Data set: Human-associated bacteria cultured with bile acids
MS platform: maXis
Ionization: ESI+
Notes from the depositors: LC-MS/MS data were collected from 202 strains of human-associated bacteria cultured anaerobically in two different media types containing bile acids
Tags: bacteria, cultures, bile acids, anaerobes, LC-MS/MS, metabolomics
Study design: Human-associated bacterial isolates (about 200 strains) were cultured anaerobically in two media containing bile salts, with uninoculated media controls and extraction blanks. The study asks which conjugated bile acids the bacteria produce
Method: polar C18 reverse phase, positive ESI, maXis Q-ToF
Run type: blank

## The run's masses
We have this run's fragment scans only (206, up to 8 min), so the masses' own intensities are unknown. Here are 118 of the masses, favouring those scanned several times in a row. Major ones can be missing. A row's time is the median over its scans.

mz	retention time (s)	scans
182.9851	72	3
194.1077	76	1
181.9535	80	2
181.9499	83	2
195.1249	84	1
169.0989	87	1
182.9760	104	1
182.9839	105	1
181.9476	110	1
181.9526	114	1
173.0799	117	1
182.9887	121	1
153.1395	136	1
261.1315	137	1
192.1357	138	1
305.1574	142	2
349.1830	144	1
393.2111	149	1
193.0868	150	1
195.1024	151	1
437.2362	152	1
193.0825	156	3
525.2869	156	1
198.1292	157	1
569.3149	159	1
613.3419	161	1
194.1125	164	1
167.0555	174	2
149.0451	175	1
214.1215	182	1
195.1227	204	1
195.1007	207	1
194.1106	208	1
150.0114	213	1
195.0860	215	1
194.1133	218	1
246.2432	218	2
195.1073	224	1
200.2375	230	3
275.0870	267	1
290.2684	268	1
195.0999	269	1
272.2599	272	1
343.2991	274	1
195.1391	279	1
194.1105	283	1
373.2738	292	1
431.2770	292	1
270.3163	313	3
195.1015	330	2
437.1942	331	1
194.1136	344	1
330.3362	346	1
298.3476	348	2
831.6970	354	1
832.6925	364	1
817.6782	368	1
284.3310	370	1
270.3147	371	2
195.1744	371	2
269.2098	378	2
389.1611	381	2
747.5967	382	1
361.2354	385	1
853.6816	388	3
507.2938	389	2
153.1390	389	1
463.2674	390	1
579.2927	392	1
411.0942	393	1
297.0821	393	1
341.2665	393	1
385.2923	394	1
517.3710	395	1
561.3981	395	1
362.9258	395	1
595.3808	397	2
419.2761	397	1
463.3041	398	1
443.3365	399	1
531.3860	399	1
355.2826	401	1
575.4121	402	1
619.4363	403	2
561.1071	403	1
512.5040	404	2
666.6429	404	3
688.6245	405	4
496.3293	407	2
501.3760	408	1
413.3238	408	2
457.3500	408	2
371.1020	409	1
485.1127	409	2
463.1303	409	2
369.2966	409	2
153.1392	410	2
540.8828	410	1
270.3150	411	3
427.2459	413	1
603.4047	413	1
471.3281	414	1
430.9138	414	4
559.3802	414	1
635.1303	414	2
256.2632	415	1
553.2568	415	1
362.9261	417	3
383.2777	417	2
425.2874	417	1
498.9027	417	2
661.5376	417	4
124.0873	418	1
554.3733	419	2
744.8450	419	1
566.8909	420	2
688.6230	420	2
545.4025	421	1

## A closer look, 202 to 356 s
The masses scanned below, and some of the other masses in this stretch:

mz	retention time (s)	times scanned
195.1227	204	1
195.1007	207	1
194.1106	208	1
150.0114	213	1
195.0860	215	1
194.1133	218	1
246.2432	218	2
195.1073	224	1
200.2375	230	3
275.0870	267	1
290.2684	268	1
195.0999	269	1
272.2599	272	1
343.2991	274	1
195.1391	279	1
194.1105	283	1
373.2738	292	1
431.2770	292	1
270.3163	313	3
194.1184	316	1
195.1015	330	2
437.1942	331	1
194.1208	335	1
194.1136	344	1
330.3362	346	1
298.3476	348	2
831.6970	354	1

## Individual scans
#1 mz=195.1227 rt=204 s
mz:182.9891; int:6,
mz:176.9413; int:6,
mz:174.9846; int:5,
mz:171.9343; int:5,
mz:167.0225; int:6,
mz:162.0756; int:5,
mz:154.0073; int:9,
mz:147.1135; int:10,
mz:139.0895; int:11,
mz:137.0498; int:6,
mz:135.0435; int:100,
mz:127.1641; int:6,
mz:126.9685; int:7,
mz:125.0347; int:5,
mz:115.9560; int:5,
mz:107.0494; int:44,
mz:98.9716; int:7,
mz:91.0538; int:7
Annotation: Not annotated.

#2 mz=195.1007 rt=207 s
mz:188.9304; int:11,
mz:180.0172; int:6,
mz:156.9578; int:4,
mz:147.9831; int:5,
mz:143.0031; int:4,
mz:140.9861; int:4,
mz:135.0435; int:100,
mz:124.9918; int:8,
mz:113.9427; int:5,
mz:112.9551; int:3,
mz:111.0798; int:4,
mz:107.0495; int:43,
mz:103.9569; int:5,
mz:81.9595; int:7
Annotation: Likely formula C11H14O3 ([M+H]+, ion C11H15O3+). This scan alone may not settle the call.
Annotated peaks:
- 135.0435 = C8H7O2+
- 111.0798 = C7H11O+
- 107.0495 = C7H7O+

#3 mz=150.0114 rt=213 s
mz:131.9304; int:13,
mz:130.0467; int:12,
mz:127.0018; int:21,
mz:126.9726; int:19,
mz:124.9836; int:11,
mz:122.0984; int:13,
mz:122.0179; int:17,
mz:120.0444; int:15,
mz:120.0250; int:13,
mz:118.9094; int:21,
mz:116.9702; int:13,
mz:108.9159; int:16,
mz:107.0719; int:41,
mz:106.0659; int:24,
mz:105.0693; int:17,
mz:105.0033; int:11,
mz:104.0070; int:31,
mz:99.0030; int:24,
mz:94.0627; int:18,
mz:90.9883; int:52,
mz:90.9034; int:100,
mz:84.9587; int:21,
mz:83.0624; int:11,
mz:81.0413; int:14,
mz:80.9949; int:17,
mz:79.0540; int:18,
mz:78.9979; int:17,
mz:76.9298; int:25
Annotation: Losses from the precursor: CH2O2 to 104.0070.

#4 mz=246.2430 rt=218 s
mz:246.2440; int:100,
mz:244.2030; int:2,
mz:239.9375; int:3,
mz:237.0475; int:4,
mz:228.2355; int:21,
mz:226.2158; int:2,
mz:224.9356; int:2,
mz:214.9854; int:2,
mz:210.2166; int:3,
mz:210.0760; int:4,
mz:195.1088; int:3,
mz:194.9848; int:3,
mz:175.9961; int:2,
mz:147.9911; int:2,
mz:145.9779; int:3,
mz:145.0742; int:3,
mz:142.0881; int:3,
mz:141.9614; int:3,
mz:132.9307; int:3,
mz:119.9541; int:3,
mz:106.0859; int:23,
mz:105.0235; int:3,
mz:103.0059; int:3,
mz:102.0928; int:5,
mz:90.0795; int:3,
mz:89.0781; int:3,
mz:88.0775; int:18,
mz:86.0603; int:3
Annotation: Ion formula C14H32NO2+; adduct and structure open.

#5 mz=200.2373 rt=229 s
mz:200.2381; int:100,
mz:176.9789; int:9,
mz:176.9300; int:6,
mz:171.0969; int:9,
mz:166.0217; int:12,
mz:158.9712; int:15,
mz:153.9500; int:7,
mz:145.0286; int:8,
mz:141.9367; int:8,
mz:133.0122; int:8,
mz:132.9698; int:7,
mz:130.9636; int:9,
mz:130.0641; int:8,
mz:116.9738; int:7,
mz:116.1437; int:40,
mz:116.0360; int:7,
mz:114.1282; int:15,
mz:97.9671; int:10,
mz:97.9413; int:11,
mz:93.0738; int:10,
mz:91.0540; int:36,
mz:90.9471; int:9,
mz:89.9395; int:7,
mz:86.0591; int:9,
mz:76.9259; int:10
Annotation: Ion formula probably C13H30N+.

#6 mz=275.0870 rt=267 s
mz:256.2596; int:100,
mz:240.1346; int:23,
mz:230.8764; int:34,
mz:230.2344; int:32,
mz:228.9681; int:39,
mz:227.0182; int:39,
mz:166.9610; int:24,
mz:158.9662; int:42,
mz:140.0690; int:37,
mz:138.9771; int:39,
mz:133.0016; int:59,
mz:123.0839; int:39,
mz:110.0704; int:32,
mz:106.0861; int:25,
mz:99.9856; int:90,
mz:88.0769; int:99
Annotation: Fragments with one fitting formula: 110.0704 C5H8N3+, 106.0861 C4H12NO2+. Possible markers: 110.0704 (histidine immonium).

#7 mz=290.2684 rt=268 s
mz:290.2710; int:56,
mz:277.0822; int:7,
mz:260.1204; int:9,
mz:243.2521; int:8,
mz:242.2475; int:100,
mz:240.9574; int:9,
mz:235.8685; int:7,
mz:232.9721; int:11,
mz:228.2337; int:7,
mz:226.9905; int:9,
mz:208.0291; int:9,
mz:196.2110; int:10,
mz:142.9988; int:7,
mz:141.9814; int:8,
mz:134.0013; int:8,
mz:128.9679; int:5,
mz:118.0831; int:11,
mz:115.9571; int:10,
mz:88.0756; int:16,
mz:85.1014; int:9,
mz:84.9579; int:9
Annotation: Ion formula probably C16H36NO3+.
Annotated peaks:
- 290.2710 = C16H36NO3+ precursor
- 242.2475 = C15H32NO+
- 88.0756 = C4H10NO+
- 85.1014 = C6H13+

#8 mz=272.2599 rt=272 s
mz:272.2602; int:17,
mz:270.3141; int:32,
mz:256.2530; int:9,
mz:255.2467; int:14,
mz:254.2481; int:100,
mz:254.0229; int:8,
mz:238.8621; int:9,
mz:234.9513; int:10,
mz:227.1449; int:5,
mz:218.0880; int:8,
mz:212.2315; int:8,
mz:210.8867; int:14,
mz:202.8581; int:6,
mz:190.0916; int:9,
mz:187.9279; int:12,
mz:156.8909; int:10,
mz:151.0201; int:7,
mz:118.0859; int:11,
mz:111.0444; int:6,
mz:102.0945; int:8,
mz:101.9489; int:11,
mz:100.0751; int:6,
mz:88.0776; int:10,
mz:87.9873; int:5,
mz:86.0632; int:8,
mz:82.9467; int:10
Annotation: Likely formula C16H33NO2 ([M+H]+, ion C16H34NO2+). This scan alone may not settle the call.
Annotated peaks:
- 272.2602 = C16H34NO2+ precursor
- 254.2481 = C16H32NO+
- 118.0859 = C5H12NO2+
- 100.0751 = C5H10NO+

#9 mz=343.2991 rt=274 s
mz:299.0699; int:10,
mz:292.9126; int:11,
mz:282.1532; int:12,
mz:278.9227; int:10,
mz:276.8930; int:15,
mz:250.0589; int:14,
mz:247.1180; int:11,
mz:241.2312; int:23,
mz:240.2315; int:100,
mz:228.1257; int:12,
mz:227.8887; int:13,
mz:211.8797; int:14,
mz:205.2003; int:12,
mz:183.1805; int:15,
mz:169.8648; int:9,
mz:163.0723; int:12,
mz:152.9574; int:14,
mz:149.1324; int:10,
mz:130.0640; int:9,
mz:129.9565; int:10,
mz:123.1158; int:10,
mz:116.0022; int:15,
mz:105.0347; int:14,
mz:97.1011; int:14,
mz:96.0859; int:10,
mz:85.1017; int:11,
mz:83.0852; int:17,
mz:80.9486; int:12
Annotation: Fragments with one fitting formula: 149.1324 C11H17+, 97.1011 C7H13+, 85.1017 C6H13+, 83.0852 C6H11+.

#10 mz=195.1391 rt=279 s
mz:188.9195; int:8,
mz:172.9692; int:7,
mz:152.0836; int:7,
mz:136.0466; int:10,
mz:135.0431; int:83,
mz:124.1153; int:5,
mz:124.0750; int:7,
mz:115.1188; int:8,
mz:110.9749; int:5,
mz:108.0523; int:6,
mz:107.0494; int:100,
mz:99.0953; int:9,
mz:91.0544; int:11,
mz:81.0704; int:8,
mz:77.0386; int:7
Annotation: Likely formula C12H18O2 ([M+H]+, ion C12H19O2+). This scan alone may not settle the call.
Annotated peaks:
- 107.0494 = C7H7O+
- 91.0544 = C7H7+
- 81.0704 = C6H9+
- 77.0386 = C6H5+

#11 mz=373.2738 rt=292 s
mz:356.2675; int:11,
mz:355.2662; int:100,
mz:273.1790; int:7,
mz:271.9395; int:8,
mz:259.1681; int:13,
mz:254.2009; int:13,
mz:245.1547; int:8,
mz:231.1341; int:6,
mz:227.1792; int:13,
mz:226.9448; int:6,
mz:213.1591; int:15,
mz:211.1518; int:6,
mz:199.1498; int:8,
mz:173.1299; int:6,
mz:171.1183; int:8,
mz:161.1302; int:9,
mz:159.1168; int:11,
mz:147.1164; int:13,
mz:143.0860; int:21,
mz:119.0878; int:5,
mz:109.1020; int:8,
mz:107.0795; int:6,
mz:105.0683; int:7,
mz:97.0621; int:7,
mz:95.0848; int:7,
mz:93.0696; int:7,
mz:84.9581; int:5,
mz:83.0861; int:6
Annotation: Ion formula C24H37O3+; adduct and structure open.

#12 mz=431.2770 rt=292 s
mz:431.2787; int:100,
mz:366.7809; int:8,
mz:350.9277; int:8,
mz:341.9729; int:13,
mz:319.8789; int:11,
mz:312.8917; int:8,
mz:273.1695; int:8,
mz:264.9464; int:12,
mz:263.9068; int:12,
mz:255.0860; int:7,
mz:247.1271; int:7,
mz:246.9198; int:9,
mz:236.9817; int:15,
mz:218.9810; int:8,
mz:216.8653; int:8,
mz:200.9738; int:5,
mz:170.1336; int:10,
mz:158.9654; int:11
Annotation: Ion formula C24H40NaO5+; adduct and structure open. This scan alone may not settle the call.

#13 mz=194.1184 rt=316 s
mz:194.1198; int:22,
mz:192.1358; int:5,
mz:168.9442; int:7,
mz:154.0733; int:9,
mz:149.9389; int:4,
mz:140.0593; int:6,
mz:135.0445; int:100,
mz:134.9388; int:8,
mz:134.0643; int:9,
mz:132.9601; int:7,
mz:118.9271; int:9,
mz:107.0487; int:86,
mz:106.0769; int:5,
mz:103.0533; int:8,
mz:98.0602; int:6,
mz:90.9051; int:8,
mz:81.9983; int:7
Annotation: Ion formula C11H16NO2+; adduct and structure open. This scan alone may not settle the call.
Annotated peaks:
- 194.1198 = C11H16NO2+ precursor
- 135.0445 = C8H7O2+
- 107.0487 = C7H7O+
- 103.0533 = C8H7+
- 98.0602 = C5H8NO+
Candidates, with the chance of each:
- (4-carboxyphenyl)methyl-trimethylazanium, C[N+](C)(C)Cc1ccc(C(=O)O)cc1 as [M]+ 13%
- 2-phenyl-2-(trimethylazaniumyl)acetate, C[N+](C)(C)C(C(=O)[O-])c1ccccc1 as [M+H]+ 3%
- C[N+](C)(C)CC(=O)c1ccc(O)cc1 as [M]+ (in silico) 3%
- none of these 81%

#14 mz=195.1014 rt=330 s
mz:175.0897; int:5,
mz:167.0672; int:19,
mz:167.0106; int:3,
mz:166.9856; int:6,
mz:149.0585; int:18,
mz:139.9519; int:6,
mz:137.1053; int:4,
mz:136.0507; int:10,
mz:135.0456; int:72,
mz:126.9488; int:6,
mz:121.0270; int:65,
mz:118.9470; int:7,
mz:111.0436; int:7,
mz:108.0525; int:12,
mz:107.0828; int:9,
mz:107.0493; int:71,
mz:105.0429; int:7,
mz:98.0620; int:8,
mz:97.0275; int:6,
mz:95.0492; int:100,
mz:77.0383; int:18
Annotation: Likely formula C11H14O3 ([M+H]+, ion C11H15O3+). This scan alone may not settle the call.
Annotated peaks:
- 111.0436 = C6H7O2+
- 107.0493 = C7H7O+
- 97.0275 = C5H5O2+
- 95.0492 = C6H7O+
- 77.0383 = C6H5+

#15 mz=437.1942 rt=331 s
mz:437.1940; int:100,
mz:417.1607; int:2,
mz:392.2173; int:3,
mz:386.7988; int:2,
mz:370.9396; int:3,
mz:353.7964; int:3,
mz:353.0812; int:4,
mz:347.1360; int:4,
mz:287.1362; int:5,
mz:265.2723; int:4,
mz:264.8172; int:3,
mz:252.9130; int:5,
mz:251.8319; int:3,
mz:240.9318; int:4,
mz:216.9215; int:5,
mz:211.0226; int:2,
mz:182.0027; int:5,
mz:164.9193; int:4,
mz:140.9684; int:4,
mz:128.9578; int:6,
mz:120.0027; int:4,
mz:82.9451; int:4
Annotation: Ion formula probably C24H30NaO6+. This scan alone may not settle the call.

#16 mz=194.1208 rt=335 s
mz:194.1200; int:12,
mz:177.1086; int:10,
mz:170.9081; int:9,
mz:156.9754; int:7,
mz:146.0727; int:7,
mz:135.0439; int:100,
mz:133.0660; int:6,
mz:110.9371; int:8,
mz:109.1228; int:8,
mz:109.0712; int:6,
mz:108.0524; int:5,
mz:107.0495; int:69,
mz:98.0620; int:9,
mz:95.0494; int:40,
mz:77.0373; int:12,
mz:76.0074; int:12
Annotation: Unassigned.

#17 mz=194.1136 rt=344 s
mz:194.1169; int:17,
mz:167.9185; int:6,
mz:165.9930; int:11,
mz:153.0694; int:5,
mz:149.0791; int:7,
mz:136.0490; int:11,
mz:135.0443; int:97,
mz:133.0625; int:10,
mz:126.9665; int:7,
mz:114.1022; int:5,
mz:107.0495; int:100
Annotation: Fragments with one fitting formula: 114.1022 C5H12N3+.

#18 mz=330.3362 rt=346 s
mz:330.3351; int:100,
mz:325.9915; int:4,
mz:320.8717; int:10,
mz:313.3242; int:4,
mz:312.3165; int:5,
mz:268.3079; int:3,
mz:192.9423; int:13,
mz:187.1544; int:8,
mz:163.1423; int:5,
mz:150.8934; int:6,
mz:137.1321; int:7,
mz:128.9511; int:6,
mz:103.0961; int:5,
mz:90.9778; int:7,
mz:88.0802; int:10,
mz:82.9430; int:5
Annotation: Ion formula probably C20H44NO2+. This scan alone may not settle the call.

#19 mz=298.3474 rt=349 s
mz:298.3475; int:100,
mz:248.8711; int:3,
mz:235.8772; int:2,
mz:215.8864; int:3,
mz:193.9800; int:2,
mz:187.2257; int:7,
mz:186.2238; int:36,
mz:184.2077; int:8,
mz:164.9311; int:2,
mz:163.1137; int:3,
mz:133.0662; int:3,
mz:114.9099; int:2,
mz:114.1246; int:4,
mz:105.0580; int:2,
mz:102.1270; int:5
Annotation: Ion formula C20H44N+; adduct and structure open. This scan alone may not settle the call.

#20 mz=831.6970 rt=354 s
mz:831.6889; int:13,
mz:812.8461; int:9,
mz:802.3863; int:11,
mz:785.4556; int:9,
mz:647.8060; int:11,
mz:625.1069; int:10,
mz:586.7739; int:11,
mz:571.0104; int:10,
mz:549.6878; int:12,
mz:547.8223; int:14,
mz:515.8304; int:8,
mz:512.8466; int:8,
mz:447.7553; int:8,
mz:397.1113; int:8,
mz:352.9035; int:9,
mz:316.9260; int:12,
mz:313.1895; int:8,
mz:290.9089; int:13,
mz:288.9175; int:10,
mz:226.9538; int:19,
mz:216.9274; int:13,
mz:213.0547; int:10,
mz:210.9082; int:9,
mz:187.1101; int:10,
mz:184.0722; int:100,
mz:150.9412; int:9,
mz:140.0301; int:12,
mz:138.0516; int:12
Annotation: Ion formula probably C47H96N2O7P+. This scan alone may not settle the call.

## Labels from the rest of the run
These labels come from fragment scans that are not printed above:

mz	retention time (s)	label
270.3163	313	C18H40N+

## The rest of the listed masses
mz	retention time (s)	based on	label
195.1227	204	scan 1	unknown
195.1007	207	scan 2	probably C11H14O3 [M+H]+
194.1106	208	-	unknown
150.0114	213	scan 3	unknown
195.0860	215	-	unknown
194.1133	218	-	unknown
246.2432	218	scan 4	probably C14H32NO2+
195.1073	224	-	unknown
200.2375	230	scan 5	tentatively C13H30N+
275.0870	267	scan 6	unknown
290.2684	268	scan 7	tentatively C16H36NO3+
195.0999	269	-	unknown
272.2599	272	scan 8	probably C16H33NO2 [M+H]+
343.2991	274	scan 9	unknown
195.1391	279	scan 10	probably C12H18O2 [M+H]+
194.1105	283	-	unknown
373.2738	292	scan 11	probably C24H37O3+
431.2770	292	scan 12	probably C24H40NaO5+
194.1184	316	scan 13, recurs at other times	probably C11H16NO2+ (perhaps background, or a peak's tail)
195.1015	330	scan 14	probably C11H14O3 [M+H]+
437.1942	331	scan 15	tentatively C24H30NaO6+
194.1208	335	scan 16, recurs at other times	unknown (perhaps background, or a peak's tail)
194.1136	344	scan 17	unknown
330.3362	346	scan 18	tentatively C20H44NO2+
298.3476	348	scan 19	probably C20H44N+
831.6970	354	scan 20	tentatively C47H96N2O7P+